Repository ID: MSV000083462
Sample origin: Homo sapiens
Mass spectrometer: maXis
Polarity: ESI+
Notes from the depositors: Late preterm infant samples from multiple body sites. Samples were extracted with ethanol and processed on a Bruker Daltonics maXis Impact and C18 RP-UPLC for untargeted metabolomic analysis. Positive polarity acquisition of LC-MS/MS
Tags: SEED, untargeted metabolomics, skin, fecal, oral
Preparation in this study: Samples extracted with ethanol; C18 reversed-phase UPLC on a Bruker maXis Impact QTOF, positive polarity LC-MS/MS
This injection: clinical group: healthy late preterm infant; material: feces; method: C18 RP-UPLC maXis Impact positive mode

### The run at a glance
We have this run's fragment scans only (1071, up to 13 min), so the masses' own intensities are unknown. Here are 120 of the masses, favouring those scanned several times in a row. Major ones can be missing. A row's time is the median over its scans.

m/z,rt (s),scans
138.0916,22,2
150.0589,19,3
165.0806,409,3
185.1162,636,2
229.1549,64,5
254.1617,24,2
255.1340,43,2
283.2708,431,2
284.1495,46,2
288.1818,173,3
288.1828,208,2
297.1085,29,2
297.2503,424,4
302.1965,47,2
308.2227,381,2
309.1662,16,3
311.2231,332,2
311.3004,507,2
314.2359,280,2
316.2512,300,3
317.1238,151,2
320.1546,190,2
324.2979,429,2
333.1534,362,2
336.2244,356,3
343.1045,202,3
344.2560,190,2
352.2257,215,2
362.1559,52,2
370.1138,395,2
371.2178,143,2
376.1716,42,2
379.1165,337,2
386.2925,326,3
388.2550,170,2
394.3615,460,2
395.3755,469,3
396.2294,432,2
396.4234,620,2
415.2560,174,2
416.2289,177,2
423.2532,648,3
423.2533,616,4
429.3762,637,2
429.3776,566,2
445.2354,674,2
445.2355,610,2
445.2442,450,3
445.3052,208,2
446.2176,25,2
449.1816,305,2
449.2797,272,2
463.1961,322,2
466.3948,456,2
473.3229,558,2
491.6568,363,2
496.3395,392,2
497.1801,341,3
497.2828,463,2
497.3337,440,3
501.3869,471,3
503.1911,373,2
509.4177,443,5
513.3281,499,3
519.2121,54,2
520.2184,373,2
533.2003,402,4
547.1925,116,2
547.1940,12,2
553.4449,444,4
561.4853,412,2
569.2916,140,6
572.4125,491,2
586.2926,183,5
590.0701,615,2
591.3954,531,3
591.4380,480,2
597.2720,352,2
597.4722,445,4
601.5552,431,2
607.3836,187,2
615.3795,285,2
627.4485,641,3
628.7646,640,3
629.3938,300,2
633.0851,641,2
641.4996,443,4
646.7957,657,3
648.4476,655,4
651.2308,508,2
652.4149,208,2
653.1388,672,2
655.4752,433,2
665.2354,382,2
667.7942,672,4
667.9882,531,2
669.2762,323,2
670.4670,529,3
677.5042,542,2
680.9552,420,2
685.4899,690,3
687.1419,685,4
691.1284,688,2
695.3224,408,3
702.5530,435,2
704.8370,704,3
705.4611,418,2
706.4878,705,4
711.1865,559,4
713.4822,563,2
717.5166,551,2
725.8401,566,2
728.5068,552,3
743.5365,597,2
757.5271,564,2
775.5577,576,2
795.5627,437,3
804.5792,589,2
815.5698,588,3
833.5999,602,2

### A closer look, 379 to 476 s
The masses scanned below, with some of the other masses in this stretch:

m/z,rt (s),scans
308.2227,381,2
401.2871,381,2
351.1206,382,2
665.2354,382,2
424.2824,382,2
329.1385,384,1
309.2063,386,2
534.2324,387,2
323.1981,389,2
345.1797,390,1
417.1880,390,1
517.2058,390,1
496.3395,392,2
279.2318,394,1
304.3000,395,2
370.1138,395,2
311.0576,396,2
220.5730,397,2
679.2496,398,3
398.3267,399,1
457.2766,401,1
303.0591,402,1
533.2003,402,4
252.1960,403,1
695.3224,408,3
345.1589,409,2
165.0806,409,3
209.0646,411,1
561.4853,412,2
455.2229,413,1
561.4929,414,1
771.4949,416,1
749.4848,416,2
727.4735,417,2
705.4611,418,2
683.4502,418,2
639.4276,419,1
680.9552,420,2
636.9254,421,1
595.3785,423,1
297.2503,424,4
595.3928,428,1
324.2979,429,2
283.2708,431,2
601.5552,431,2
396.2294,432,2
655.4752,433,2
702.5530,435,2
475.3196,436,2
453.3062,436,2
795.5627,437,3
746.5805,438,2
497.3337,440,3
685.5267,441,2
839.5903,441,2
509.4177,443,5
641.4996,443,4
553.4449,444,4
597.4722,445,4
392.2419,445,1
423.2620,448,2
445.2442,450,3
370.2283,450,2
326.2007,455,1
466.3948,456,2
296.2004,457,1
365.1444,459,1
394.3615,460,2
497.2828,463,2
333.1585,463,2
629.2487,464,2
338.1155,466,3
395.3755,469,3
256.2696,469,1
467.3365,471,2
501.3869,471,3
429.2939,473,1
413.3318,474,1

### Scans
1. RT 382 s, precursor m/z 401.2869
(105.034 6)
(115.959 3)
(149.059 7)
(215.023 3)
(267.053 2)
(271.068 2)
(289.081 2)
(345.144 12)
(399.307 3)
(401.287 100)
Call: No confident match or formula.

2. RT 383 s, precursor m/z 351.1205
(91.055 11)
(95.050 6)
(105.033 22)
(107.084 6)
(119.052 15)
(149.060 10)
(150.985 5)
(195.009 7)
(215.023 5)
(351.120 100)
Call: Composition C21H19O5+; not identified further. This scan alone may not settle the call. (p = 0.90).
Annotated peaks:
- 91.055: C7H7+
- 95.050: C6H7O+
- 105.033: C7H5O+
- 107.084: C8H11+
- 149.060: C9H9O2+
- 351.120: precursor

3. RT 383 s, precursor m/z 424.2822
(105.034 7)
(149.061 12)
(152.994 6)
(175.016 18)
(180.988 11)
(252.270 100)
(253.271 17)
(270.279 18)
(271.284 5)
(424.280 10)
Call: Ion formula probably C20H43NO6P+. (p = 0.55).
Annotated peaks:
- 105.034: C7H5O+
- 149.061: C9H9O2+
- 152.994: C3H6O5P+
- 252.270: C17H34N+
- 270.279: C17H36NO+
- 424.280: precursor

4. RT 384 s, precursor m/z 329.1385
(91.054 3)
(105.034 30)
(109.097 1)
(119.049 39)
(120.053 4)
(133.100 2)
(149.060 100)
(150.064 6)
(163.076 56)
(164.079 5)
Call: [M+H]+ of C19H20O5; best candidate, uncertain: 2-(2-benzoyloxyethoxy)ethyl 4-methylbenzoate, Cc1ccc(C(=O)OCCOCCOC(=O)c2ccccc2)cc1. (p = 0.62). Class: Benzene and substituted derivatives.
Annotated peaks:
- 105.034: C7H5O+
- 119.049: C8H7O+
- 149.060: C9H9O2+
- 163.076: C10H11O2+
Chance of each structure for C19H20O5 [M+H]+:
- 2-(2-benzoyloxyethoxy)ethyl 4-methylbenzoate, Cc1ccc(C(=O)OCCOCCOC(=O)c2ccccc2)cc1: 0.62
- not listed: 0.38

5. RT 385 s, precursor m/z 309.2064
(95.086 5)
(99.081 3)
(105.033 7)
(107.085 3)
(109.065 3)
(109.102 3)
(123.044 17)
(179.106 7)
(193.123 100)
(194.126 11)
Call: Likely formula C18H28O4 ([M+H]+, ion C18H29O4+). (p = 0.76).
Annotated peaks:
- 95.086: C7H11+
- 105.033: C7H5O+
- 123.044: C7H7O2+
- 179.106: C11H15O2+
- 193.123: C12H17O2+

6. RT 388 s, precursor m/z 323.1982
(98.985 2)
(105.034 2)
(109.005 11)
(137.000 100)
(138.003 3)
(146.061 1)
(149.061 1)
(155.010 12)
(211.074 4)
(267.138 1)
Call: [M+H]+ of C15H31O5P, probably butyl 3-dibutoxyphosphorylpropanoate, CCCCOC(=O)CCP(=O)(OCCCC)OCCCC. (p = 0.72).
Annotated peaks:
- 109.005: C2H6O3P+
- 137.000: C3H6O4P+
- 155.010: C3H8O5P+
- 211.074: C7H16O5P+
Chance of each structure for C15H31O5P [M+H]+:
- butyl 3-dibutoxyphosphorylpropanoate, CCCCOC(=O)CCP(=O)(OCCCC)OCCCC: 0.72
- not listed: 0.28

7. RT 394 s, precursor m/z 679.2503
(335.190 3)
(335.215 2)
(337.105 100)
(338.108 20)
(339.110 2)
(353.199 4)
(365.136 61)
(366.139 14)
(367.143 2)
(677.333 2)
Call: Likely formula C19H20O5 ([2M+Na]+, ion C38H40NaO10+). Another ion of the same compound would help confirm this. (p = 0.74)

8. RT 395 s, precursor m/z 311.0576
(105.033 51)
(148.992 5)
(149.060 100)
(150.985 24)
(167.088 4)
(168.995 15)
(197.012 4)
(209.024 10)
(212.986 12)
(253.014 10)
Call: Formula candidates: C14H15O6S+, score 0.22.

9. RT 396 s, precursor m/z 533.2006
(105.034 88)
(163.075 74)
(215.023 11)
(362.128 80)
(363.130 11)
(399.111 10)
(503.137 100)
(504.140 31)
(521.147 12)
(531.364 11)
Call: Ion formula probably C26H26FN8O4+. The call may need more than this one scan. (p = 0.75).
Chance of each structure for C26H25FN8O4 [M+H]+:
- C#CCN(Cc1cc2c(=O)[nH]c(C)nc2cc1C)c1ccc(C(=O)NC(CCc2nn[nH]n2)C(=O)O)c(F)c1: 0.57
- not listed: 0.43

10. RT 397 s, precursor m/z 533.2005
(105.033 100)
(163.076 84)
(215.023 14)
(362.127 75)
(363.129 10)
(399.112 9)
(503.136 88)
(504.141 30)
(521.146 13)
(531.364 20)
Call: [M+H]+ of C26H25FN8O4; best candidate, uncertain: C#CCN(Cc1cc2c(=O)[nH]c(C)nc2cc1C)c1ccc(C(=O)NC(CCc2nn[nH]n2)C(=O)O)c(F)c1. The call may need more than this one scan. (p = 0.50).
Chance of each structure for C26H25FN8O4 [M+H]+:
- C#CCN(Cc1cc2c(=O)[nH]c(C)nc2cc1C)c1ccc(C(=O)NC(CCc2nn[nH]n2)C(=O)O)c(F)c1: 0.50
- not listed: 0.50

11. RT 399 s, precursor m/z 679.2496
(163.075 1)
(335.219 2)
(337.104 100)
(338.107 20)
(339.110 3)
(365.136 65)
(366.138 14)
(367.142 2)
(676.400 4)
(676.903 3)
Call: Formula candidates: C29H43O18+, score 0.09.

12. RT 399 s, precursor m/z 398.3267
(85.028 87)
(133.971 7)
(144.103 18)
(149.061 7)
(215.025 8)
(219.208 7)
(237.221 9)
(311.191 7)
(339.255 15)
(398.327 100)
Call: Fragments are those of a acylcarnitine. Mass fits CAR 16:1, C23H43NO4, as [M+H]+.
Annotated peaks:
- 85.028: C4H5O2+
- 144.103: C7H14NO2+
- 149.061: C9H9O2+
- 237.221: C16H29O+
- 339.255: C20H35O4+
- 398.327: precursor

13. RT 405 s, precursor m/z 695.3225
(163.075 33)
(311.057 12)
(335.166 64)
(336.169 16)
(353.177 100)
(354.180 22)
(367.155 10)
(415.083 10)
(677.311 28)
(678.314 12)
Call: Formula candidates: C42H47O9+, score 0.69; C43H43N4O5+, score 0.12; C32H56O12PS+, score 0.11. Top candidate: [M+H]+ of C42H46O9. Under C42H47O9+: fragments: 677.311 C42H45O8+, 415.083 C24H15O7+, 367.155 C22H23O5+, 353.177 C22H25O4+, 335.166 C22H23O3+, 311.057 C17H11O6+, 163.075 C10H11O2+. Precursor loses H2O to 677.311.

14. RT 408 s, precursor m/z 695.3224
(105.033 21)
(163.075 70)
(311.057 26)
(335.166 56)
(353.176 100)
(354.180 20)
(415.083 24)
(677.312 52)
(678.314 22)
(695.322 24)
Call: Formula candidates: C42H47O9+, score 0.76; C43H43N4O5+, score 0.13. Top candidate: [M+H]+ of C42H46O9. Under C42H47O9+: assigned ions: 677.312 C42H45O8+, 415.083 C24H15O7+, 353.176 C22H25O4+, 335.166 C22H23O3+, 311.057 C17H11O6+, 163.075 C10H11O2+, 105.033 C7H5O+. Precursor loses H2O to 677.312.

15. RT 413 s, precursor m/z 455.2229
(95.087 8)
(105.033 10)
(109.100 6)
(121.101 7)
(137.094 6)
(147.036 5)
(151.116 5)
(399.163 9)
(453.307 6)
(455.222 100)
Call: Likely formula C21H36O9 ([M+Na]+, ion C21H36NaO9+). Another ion of the same compound would help confirm this. (p = 0.79).
Annotated peaks:
- 95.087: C7H11+
- 137.094: C7H14NaO+
- 399.163: C17H28NaO9+
- 455.222: precursor

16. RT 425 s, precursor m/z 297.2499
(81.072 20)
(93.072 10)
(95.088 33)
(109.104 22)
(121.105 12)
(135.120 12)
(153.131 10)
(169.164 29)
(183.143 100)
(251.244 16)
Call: Precursor loses CH2O2 to 251.244. Fragments with one fitting formula: 93.072 C7H9+.

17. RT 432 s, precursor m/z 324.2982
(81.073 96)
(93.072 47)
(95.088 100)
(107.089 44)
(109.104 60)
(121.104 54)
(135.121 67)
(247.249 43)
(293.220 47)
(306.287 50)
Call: Precursor loses H2O to 306.287.

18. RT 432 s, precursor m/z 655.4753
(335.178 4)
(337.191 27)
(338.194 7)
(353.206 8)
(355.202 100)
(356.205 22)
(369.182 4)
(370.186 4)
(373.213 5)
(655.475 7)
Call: No confident match or formula.

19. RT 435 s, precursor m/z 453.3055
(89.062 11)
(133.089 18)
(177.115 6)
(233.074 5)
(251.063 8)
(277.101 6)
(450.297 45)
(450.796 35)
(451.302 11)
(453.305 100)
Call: Ion formula probably C22H45O9+. The call may need more than this one scan.

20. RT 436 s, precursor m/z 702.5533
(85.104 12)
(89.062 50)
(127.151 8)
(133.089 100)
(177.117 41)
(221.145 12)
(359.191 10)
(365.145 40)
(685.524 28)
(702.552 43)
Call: Precursor loses NH3 to 685.524.

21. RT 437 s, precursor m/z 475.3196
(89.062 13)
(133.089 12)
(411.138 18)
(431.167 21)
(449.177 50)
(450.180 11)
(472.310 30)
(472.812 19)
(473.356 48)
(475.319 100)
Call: Ion formula probably C27H43N2O5+. The call may need more than this one scan. Some main peaks are unassigned, so the spectrum may be mixed.

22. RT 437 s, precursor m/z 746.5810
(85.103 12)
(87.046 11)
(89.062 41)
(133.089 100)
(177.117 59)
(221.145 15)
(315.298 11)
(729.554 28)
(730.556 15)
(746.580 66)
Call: Precursor loses NH3 to 729.554. Fragments with one fitting formula: 87.046 C4H7O2+, 85.103 C6H13+.

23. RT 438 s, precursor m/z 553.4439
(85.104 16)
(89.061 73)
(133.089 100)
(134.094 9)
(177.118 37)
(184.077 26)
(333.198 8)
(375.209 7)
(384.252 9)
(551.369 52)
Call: Ion formula probably C28H61N2O8+. Another ion of the same compound would help confirm this. (p = 0.90).
Annotated peaks:
- 184.077: C12H10NO+

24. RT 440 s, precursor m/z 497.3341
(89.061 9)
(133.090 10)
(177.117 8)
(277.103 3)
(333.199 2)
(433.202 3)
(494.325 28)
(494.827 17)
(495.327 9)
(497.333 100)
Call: Fragments with one fitting formula: 89.061 C4H9O2+. Often a marker: 89.061 (polyethylene glycol unit); isomers are possible.

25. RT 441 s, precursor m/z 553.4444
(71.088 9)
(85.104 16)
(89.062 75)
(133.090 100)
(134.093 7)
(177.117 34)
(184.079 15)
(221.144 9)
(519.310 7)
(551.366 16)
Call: Ion formula probably C28H61N2O8+. Another ion of the same compound would help confirm this. Some main peaks are unassigned, so the spectrum may be mixed.

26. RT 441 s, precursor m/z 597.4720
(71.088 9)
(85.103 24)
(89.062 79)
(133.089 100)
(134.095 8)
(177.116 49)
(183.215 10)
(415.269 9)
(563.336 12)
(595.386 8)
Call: Fragments with one fitting formula: 85.103 C6H13+.

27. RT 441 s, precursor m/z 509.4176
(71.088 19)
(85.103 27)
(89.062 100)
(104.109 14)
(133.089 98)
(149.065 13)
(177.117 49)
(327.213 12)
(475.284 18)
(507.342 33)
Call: Fragments with one fitting formula: 104.109 C5H14NO+, 85.103 C6H13+.

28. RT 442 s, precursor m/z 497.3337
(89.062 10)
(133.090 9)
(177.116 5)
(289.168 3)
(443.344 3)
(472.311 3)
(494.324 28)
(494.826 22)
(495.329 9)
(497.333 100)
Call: No annotation.

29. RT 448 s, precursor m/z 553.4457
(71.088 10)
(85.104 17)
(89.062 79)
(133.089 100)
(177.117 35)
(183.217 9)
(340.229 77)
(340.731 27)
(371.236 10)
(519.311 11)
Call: Ion formula probably C28H61N2O8+. Another ion of the same compound would help confirm this. Some main peaks are unassigned, so the spectrum may be mixed.

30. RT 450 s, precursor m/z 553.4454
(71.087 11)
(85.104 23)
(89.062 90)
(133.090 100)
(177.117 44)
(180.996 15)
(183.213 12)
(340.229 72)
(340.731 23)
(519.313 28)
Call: Ion formula probably C28H61N2O8+. Another ion of the same compound would help confirm this. Some main peaks are unassigned, so the spectrum may be mixed.

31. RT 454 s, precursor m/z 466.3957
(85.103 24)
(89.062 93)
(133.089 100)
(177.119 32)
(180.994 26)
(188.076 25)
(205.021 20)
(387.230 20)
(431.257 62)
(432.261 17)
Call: Fragments with one fitting formula: 85.103 C6H13+.

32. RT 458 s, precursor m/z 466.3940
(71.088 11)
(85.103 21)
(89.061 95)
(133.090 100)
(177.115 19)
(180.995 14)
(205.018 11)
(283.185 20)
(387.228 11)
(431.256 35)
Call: Fragments with one fitting formula: 89.061 C4H9O2+. Often a marker: 89.061 (polyethylene glycol unit); isomers are possible.

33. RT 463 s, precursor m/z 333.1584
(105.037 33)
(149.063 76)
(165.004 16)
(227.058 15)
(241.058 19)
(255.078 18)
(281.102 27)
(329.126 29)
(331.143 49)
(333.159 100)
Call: Ion formula probably C16H21N4O4+. The call may need more than this one scan.

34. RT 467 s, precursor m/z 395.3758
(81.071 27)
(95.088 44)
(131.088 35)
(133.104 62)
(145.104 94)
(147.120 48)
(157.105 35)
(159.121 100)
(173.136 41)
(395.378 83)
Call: Fragments with one fitting formula: 81.071 C6H9+.

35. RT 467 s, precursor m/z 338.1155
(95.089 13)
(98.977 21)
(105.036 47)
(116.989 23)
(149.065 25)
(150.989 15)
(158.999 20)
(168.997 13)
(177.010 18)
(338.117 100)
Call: Formula candidates: C15H20N3O4S+, score 0.10.

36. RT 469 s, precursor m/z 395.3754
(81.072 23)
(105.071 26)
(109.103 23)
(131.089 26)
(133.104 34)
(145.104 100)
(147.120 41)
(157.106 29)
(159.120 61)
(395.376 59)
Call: No annotation.

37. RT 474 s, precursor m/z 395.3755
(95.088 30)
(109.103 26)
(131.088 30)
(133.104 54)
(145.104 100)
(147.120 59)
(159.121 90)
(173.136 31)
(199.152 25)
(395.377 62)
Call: No confident match or formula.

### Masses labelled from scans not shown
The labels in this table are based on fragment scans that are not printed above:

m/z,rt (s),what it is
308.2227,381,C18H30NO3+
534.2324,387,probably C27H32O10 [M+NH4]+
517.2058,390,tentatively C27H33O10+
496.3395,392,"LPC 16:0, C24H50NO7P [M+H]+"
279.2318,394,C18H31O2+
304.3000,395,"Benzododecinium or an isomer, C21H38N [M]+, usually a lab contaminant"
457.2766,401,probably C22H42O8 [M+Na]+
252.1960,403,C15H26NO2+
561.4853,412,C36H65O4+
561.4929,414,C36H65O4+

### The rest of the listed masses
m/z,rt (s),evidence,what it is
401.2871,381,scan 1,unassigned
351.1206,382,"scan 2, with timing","probably C21H19O5+, though it may just be [M+Na]+ of the molecule that gives 329.1385 (tentatively 2-(2-benzoyloxyethoxy)ethyl 4-methylbenzoate), usually a lab contaminant"
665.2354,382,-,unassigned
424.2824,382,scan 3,tentatively C20H43NO6P+
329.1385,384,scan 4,"tentatively 2-(2-benzoyloxyethoxy)ethyl 4-methylbenzoate, C19H20O5 [M+H]+, usually a lab contaminant"
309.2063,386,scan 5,probably C18H28O4 [M+H]+
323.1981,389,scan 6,"likely butyl 3-dibutoxyphosphorylpropanoate, C15H31O5P [M+H]+, usually a lab contaminant"
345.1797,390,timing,"probably [M+Na]+ of the molecule that gives 323.1981 (likely butyl 3-dibutoxyphosphorylpropanoate), usually a lab contaminant"
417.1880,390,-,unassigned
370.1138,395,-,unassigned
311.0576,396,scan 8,unassigned
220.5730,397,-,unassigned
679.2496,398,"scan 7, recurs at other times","probably C19H20O5 [2M+Na]+ (perhaps background, or a peak's tail)"
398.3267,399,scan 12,"CAR 16:1, C23H43NO4 [M+H]+"
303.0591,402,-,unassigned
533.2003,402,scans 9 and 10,"tentatively C#CCN(Cc1cc2c(=O)[nH]c(C)nc2cc1C)c1ccc(C(=O)NC(CCc2nn[nH]n2)C(=O)O)c(F)c1, C26H25FN8O4 [M+H]+"
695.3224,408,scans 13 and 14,unassigned
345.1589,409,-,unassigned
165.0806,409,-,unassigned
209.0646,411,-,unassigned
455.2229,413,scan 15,probably C21H36O9 [M+Na]+
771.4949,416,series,"likely an ethoxylated polymer, in a series 44.026 Da apart in neutral mass"
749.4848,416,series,"likely an ethoxylated polymer, in a series 44.026 Da apart in neutral mass"
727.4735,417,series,"likely an ethoxylated polymer, in a series 44.026 Da apart in neutral mass"
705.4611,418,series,"likely an ethoxylated polymer, in a series 44.026 Da apart in neutral mass"
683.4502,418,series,"likely an ethoxylated polymer, in a series 44.026 Da apart in neutral mass"
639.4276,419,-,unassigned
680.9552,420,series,"likely an ethoxylated polymer, in a series 44.026 Da apart in neutral mass"
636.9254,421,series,"likely an ethoxylated polymer, in a series 44.026 Da apart in neutral mass"
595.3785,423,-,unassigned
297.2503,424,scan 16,unassigned
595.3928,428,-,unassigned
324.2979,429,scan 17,unassigned
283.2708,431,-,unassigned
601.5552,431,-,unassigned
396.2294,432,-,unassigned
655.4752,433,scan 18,unassigned
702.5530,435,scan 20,unassigned
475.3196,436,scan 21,tentatively C27H43N2O5+ (the spectrum may be mixed)
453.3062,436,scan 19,tentatively C22H45O9+
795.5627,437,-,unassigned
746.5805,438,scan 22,unassigned
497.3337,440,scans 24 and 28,unassigned
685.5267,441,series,"likely an ethoxylated polymer, in a series 44.026 Da apart in neutral mass"
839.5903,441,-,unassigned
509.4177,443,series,"likely an ethoxylated polymer, in a series 44.026 Da apart in neutral mass"
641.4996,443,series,"likely an ethoxylated polymer, in a series 44.026 Da apart in neutral mass"
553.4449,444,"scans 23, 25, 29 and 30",tentatively C28H61N2O8+
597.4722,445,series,"likely an ethoxylated polymer, in a series 44.026 Da apart in neutral mass"
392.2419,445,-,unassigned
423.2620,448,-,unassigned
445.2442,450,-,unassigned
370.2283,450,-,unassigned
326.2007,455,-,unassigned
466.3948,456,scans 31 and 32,unassigned
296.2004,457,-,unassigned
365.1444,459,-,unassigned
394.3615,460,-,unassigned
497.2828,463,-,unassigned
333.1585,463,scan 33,tentatively C16H21N4O4+
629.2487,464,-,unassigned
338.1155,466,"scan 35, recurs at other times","unassigned (perhaps background, or a peak's tail)"
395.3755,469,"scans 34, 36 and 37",unassigned
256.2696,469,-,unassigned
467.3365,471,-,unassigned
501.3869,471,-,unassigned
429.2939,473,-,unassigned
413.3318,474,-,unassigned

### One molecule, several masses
- At 389 s, 2 masses probably come from one molecule, likely butyl 3-dibutoxyphosphorylpropanoate (C15H31O5P), usually a lab contaminant: 323.1981 [M+H]+ and 345.1797 [M+Na]+.